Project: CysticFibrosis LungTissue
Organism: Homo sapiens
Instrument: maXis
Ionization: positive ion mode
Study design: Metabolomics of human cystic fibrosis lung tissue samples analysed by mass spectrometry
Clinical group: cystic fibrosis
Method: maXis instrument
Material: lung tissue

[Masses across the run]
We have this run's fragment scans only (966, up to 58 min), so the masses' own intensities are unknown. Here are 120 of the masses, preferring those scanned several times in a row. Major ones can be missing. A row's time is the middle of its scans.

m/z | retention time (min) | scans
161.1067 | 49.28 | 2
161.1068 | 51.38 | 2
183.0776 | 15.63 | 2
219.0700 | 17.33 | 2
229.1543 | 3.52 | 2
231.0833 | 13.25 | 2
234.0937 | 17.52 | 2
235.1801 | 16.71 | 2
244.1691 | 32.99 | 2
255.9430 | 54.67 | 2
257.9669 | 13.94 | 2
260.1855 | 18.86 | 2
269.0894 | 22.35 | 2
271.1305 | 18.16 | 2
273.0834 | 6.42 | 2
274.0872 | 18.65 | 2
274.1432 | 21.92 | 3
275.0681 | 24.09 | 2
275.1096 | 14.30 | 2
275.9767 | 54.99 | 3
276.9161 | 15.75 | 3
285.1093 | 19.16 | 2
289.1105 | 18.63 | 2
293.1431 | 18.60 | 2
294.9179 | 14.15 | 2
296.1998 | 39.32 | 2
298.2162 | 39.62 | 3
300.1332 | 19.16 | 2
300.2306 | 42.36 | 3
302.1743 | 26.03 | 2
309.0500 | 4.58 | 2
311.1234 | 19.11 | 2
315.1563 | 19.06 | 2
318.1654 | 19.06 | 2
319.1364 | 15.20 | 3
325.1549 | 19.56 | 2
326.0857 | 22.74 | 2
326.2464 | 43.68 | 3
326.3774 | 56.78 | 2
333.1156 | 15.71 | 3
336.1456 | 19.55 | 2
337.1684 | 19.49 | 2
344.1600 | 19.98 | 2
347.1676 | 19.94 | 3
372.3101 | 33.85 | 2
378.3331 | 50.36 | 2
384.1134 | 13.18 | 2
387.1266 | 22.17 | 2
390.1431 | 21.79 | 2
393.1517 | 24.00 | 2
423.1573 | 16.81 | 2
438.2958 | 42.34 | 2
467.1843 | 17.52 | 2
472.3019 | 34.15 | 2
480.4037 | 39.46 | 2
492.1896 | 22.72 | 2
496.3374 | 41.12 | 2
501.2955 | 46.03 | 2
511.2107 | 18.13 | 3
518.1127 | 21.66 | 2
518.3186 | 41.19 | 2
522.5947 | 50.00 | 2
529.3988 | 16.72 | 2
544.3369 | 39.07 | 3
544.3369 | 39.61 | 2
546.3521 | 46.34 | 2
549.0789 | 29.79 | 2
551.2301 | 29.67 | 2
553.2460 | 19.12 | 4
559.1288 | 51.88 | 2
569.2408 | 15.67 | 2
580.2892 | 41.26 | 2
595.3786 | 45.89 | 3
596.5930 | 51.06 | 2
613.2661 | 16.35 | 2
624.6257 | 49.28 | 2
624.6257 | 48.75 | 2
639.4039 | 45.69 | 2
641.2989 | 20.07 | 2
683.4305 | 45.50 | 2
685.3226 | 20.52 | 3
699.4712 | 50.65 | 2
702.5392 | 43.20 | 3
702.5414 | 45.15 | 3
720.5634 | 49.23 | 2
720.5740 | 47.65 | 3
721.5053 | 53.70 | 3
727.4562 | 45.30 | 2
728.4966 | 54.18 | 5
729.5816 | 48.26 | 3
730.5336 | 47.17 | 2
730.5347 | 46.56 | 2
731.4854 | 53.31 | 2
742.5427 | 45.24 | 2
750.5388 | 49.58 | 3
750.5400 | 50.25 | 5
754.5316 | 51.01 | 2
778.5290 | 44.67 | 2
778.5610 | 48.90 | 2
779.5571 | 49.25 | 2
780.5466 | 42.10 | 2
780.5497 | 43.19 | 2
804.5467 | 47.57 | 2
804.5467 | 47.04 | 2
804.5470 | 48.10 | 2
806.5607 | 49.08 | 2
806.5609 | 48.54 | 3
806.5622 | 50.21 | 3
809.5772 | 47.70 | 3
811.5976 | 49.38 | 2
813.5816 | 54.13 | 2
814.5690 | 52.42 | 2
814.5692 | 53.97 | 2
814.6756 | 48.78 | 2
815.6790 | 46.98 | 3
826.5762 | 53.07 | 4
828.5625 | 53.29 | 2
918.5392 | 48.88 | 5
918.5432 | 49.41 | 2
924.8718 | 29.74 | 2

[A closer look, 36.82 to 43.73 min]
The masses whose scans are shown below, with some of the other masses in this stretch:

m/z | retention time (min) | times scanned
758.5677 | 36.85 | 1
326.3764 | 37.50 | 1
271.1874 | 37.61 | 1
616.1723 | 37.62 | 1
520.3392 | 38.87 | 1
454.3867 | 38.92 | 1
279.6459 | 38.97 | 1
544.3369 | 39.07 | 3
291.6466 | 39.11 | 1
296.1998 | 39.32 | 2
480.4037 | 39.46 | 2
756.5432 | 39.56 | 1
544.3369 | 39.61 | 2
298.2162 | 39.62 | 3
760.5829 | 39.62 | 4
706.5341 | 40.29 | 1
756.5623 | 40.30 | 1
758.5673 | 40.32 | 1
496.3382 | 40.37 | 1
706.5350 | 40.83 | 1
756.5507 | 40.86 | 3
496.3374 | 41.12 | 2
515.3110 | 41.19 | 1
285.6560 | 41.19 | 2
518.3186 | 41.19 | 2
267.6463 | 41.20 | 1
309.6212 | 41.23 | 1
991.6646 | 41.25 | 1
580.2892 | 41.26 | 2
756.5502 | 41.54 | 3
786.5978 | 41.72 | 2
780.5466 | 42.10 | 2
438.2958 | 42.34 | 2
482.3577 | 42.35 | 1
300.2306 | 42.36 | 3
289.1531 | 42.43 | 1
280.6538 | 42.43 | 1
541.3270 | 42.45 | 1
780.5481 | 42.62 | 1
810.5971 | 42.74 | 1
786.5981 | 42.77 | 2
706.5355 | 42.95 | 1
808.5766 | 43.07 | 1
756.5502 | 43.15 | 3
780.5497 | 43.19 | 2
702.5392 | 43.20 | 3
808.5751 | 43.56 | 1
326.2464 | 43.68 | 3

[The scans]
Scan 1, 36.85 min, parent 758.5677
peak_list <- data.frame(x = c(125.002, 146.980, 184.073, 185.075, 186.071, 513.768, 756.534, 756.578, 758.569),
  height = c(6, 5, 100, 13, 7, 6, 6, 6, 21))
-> C42H81NO8P+; most likely C42H80NO8P as [M+H]+. No structure assigned. Confidence 0.71. Class: Glycerophospholipids. A better scan would help confirm this.

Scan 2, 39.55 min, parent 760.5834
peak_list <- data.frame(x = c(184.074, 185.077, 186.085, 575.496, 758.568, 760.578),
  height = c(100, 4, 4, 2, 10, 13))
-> Probably PC 34:2, C42H80NO8P, as [M+H]+. The selected precursor is its M+2 isotope peak. Confidence 0.83.

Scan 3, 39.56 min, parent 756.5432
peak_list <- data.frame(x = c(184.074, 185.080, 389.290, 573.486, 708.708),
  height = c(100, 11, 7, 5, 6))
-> Tentatively the lipid PC 34:3 (C42H78NO8P, [M+H]+). Confidence 0.67.

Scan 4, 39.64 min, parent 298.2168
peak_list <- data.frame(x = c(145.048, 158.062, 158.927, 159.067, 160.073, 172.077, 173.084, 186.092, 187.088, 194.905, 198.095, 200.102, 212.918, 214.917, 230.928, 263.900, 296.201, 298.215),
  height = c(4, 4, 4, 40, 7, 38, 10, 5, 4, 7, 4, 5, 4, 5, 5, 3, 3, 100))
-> C20H28NO+; most likely C20H27NO as [M+H]+. No structure assigned. A better scan would help confirm this. Confidence 0.74.
Ranked candidates for C20H27NO [M+H]+: CCCCCCCCC=CCc1cc(=O)c2ccccc2[nH]1 10%; 2-undec-3-enyl-1H-quinolin-4-one, CCCCCCCC=CCCc1cc(=O)c2ccccc2[nH]1 8%; 2-[(Z)-undec-4-enyl]-1H-quinolin-4-one, CCCCCCC=CCCCc1cc(=O)c2ccccc2[nH]1 3%; none of these 79%
Peak assignments: 298.215 precursor; 186.092 C12H12NO+; 172.077 C11H10NO+; 158.062 C10H8NO+

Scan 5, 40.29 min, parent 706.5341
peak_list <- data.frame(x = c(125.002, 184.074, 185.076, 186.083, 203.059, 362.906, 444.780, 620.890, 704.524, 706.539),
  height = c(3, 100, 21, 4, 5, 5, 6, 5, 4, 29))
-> C38H77NO8P+; most likely C38H76NO8P as [M+H]+. No structure assigned. Confidence 0.95. Class: Glycerophospholipids.

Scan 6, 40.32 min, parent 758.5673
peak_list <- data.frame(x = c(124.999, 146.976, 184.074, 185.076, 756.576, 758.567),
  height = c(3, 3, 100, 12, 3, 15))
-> Tentatively the lipid PC 34:2 (C42H80NO8P, [M+H]+). A better scan would help confirm this. Confidence 0.67.

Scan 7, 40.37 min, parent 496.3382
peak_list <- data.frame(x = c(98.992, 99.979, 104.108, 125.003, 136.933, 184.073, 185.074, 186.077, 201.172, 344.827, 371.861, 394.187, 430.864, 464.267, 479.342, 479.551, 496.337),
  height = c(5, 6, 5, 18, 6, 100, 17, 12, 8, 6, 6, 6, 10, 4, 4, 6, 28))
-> The ion is C24H51NO7P+. Confidence 0.95. Class: Glycerophospholipids.
Peak assignments: 496.337 precursor; 104.108 C5H14NO+

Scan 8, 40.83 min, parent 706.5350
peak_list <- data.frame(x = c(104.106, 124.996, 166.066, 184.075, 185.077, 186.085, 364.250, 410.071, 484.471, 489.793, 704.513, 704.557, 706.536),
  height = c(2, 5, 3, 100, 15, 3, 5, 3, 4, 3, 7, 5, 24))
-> C38H77NO8P+; most likely C38H76NO8P as [M+H]+. No structure assigned. Confidence 0.97. Class: Glycerophospholipids.
Peak assignments: 706.536 precursor; 364.250 C21H34NO4+

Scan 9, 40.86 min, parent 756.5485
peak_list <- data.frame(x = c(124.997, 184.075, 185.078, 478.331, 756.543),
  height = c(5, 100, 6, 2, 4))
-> C42H79NO8P+; most likely C42H78NO8P as [M+H]+. No structure assigned. Confidence 0.87. Class: Glycerophospholipids. A better scan would help confirm this.

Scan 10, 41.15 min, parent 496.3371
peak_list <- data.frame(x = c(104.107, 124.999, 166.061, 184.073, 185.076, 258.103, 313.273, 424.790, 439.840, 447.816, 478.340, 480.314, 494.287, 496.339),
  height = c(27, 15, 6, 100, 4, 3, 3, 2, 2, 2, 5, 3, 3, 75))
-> The ion is C24H51NO7P+. Confidence 0.99. Class: Glycerophospholipids.
Peak assignments: 496.339 precursor; 166.061 C5H13NO3P+; 124.999 C2H6O4P+; 104.107 C5H14NO+

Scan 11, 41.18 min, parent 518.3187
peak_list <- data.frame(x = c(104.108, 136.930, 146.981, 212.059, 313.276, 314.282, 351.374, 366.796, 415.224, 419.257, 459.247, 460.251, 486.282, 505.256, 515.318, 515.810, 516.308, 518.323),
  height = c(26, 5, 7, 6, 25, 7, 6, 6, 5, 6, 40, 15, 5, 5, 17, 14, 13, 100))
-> Tentatively the lipid LPC 16:0 (C24H50NO7P, [M+Na]+). Confidence 0.64.
Peak assignments: 518.323 precursor; 459.247 C21H41NaO7P+ (loss of C3H9N); 415.224 C19H37NaO6P+; 313.276 C19H37O3+; 146.981 C2H5NaO4P+; 104.108 C5H14NO+

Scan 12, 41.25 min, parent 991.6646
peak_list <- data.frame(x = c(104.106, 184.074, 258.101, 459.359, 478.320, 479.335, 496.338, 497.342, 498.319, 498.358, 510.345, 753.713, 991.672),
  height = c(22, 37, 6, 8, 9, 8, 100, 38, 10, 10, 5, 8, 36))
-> Appears at about the same time as scan 11, and the two masses fit one molecule, C24H50NO7P, as [M+Na]+ there and [2M+H]+ here. So this ion is probably C48H101N2O14P2+.
Peak assignments: 991.672 precursor; 753.713 C46H93N2O5+; 104.106 C5H14NO+

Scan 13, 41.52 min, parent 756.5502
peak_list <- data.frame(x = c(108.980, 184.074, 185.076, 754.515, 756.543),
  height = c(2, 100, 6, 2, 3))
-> Probably PC 34:3, C42H78NO8P, as [M+H]+. Confidence 0.81.

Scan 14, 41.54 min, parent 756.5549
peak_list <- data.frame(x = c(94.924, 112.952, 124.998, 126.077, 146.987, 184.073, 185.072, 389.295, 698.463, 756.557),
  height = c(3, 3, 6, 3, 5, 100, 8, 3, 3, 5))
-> C42H79NO8P+; most likely C42H78NO8P as [M+H]+. No structure assigned. Confidence 0.97. Class: Glycerophospholipids.

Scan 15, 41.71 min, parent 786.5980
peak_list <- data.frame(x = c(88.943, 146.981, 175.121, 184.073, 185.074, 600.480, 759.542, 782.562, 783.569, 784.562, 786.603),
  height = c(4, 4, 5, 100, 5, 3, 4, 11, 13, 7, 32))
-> The ion is C44H85NO8P+. Confidence 1.00. Class: Glycerophospholipids.

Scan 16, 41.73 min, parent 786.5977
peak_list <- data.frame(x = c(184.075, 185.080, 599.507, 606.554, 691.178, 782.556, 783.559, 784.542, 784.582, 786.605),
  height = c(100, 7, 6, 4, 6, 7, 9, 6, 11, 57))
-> The ion is C44H85NO8P+. Confidence 0.91. Class: Glycerophospholipids. A better scan would help confirm this.
Peak assignments: 786.605 precursor; 606.554 C35H77NO4P+

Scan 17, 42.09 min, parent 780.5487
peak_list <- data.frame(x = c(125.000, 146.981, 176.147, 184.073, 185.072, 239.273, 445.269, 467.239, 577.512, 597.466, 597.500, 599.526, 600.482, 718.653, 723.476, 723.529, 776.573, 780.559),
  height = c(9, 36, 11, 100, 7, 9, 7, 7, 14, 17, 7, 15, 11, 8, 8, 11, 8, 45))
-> C44H79NO8P+; most likely C44H78NO8P as [M+H]+. No structure assigned. Confidence 0.84. Class: Glycerophospholipids.
Peak assignments: 780.559 precursor; 723.529 C42H76O7P+ (loss of C2H3NO); 445.269 C23H42O6P+; 239.273 C17H35+; 125.000 C2H6O4P+

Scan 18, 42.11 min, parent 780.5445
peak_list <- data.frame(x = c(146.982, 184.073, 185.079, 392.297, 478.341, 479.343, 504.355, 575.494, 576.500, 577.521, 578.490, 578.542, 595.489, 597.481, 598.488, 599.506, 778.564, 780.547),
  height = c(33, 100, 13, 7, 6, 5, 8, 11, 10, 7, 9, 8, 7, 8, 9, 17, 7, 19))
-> Probably PC 36:5, C44H78NO8P, as [M+H]+. A better scan would help confirm this. Confidence 0.76.
Peak assignments: 780.547 precursor; 599.506 C39H67O4+; 577.521 C37H69O4+; 576.500 C36H66NO4+

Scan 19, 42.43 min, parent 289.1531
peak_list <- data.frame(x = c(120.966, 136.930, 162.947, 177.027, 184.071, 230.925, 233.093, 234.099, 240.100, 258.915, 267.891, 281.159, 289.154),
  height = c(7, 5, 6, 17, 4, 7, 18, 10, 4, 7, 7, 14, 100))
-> C12H27NaO4P+; most likely C12H27O4P as [M+Na]+. No structure assigned.

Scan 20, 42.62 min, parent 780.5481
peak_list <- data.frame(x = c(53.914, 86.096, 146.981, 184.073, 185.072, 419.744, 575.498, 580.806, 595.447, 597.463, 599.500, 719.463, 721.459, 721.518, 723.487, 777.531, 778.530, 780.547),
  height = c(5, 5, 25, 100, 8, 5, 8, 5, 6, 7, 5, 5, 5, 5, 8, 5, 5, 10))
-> Lipid PC 36:5 (C44H78NO8P, [M+H]+); chains and positions are not fixed. Confidence 0.93.
Peak assignments: 780.547 precursor; 721.518 C42H74O7P+ (loss of C2H5NO); 595.447 C35H64O5P+; 86.096 C5H12N+

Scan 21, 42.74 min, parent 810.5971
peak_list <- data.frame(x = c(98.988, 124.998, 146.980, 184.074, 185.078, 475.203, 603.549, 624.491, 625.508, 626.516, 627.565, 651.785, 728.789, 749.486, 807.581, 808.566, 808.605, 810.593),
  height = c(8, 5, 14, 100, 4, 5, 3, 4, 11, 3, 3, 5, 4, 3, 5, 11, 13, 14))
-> C46H85NO8P+; most likely C46H84NO8P as [M+H]+. No structure assigned. Confidence 0.88. Class: Glycerophospholipids.

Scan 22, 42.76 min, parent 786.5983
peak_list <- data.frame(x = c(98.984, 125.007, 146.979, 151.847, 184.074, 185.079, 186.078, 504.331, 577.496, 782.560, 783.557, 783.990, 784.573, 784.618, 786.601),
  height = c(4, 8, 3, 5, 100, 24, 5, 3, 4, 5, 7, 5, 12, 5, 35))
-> The ion is C44H85NO8P+. Confidence 0.97. Class: Glycerophospholipids. A better scan would help confirm this.

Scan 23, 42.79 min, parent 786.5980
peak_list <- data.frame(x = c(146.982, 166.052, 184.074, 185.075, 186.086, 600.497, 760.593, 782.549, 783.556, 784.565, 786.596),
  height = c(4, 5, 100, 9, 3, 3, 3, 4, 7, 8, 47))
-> The ion is C44H85NO8P+. Confidence 1.00. Class: Glycerophospholipids.
Peak assignments: 786.596 precursor; 166.052 C8H8NO3+

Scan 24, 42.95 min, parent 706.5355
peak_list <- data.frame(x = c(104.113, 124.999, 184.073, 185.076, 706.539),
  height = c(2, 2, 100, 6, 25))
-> C38H77NO8P+; most likely C38H76NO8P as [M+H]+. No structure assigned. Confidence 0.98. Class: Glycerophospholipids.

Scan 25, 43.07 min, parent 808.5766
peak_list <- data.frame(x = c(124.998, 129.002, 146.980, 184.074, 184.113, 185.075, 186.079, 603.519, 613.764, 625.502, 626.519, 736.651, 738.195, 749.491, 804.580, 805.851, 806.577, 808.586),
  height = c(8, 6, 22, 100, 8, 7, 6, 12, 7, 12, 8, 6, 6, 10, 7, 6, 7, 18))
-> Tentatively the lipid PC 38:5 (C46H82NO8P, [M+H]+). Confidence 0.58.
Peak assignments: 808.586 precursor; 184.113 C13H14N+

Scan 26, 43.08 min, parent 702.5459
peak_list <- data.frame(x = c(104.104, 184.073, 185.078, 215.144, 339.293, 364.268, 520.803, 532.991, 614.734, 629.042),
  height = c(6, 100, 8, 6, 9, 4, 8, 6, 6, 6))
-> Ion formula probably C39H77NO7P+. Confidence 0.79. Class: Glycerophospholipids.
Peak assignments: 215.144 C15H19O+

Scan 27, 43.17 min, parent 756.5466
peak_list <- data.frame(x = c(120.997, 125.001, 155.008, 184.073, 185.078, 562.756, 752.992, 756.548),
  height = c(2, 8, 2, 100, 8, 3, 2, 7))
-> C42H79NO8P+; most likely C42H78NO8P as [M+H]+. No structure assigned. Confidence 0.84. Class: Glycerophospholipids. A better scan would help confirm this.
Peak assignments: 756.548 precursor; 125.001 C2H6O4P+

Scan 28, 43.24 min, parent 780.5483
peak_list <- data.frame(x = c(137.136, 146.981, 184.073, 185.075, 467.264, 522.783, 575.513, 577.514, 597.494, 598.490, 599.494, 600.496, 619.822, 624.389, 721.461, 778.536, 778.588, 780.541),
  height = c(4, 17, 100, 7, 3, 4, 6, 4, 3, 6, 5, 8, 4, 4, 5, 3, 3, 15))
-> C44H79NO8P+; most likely C44H78NO8P as [M+H]+. No structure assigned. Confidence 0.84. Class: Glycerophospholipids.

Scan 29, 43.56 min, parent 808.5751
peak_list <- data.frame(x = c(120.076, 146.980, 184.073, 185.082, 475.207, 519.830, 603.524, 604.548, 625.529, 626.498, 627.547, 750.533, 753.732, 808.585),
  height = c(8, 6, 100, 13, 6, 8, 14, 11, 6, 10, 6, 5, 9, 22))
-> Ion formula probably C44H84NNaO8P+. Another ion of the same compound would help confirm this. Confidence 0.79.
Peak assignments: 808.585 precursor; 185.082 C9H13O4+

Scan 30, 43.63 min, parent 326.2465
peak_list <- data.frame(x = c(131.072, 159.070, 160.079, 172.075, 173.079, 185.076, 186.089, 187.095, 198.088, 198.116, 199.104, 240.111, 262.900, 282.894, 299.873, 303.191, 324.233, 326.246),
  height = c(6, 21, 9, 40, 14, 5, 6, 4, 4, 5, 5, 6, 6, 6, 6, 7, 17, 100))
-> Ion formula probably C22H32NO+. A better scan would help confirm this.

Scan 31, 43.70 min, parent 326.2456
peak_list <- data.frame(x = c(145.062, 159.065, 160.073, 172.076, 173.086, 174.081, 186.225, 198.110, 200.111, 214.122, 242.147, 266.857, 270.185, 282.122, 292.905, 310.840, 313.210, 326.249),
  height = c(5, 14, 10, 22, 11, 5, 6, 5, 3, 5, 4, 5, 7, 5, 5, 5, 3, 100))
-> Ion formula probably C22H32NO+.

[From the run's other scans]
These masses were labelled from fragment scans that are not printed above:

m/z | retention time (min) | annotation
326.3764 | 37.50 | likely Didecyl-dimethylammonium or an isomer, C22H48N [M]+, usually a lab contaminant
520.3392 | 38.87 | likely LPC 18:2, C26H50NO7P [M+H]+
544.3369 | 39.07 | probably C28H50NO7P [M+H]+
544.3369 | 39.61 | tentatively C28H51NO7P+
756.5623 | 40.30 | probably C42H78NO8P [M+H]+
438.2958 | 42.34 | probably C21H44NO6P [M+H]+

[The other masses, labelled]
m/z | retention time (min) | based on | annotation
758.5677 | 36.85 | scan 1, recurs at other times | probably C42H80NO8P [M+H]+ (perhaps background, or a peak's tail)
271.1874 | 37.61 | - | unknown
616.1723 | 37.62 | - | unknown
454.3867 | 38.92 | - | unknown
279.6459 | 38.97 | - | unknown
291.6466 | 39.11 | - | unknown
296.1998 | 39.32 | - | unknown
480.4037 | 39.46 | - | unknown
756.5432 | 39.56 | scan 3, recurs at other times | tentatively PC 34:3, C42H78NO8P [M+H]+ (perhaps background, or a peak's tail)
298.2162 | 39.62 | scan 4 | probably C20H27NO [M+H]+
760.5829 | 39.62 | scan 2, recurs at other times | perhaps an isotope peak of C42H81NO8P+ (perhaps background, or a peak's tail)
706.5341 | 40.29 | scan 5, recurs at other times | probably C38H76NO8P [M+H]+ (perhaps background, or a peak's tail)
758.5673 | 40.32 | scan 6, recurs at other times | tentatively PC 34:2, C42H80NO8P [M+H]+ (perhaps background, or a peak's tail)
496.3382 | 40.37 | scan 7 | C24H51NO7P+
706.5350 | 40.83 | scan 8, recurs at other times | probably C38H76NO8P [M+H]+ (perhaps background, or a peak's tail)
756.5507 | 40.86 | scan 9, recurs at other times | probably C42H78NO8P [M+H]+ (perhaps background, or a peak's tail)
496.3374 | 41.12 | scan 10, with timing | probably [M+H]+ of the molecule that gives 518.3186 (tentatively LPC 16:0)
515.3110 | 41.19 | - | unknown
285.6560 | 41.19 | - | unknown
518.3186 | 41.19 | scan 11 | tentatively LPC 16:0, C24H50NO7P [M+Na]+
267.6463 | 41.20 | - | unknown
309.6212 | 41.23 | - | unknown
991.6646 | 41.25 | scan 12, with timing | probably [2M+H]+ of the molecule that gives 518.3186 (tentatively LPC 16:0)
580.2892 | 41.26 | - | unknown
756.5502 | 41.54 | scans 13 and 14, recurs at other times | likely PC 34:3, C42H78NO8P [M+H]+ (perhaps background, or a peak's tail)
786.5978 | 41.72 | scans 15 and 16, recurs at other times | C44H85NO8P+ (perhaps background, or a peak's tail)
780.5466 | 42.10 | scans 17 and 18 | likely PC 36:5, C44H78NO8P [M+H]+
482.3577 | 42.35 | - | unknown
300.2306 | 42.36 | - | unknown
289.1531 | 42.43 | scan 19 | probably C12H27O4P [M+Na]+
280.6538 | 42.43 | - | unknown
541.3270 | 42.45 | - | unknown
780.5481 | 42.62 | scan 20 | PC 36:5, C44H78NO8P [M+H]+
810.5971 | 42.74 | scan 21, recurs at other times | probably C46H84NO8P [M+H]+ (perhaps background, or a peak's tail)
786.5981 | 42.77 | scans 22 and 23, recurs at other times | probably C44H85NO8P+ (perhaps background, or a peak's tail)
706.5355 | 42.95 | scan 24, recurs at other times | probably C38H76NO8P [M+H]+ (perhaps background, or a peak's tail)
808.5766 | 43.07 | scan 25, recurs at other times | tentatively PC 38:5, C46H82NO8P [M+H]+ (perhaps background, or a peak's tail)
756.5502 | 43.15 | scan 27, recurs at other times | probably C42H78NO8P [M+H]+ (perhaps background, or a peak's tail)
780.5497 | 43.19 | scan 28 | probably C44H78NO8P [M+H]+
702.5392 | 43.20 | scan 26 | tentatively C39H77NO7P+
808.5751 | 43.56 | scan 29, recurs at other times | tentatively C44H84NNaO8P+ (perhaps background, or a peak's tail)
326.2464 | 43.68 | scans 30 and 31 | tentatively C22H32NO+

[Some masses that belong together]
- At 41.19 min, 3 masses probably come from one molecule, tentatively LPC 16:0 (C24H50NO7P): 518.3186 [M+Na]+, 496.3374 [M+H]+ and 991.6646 [2M+H]+.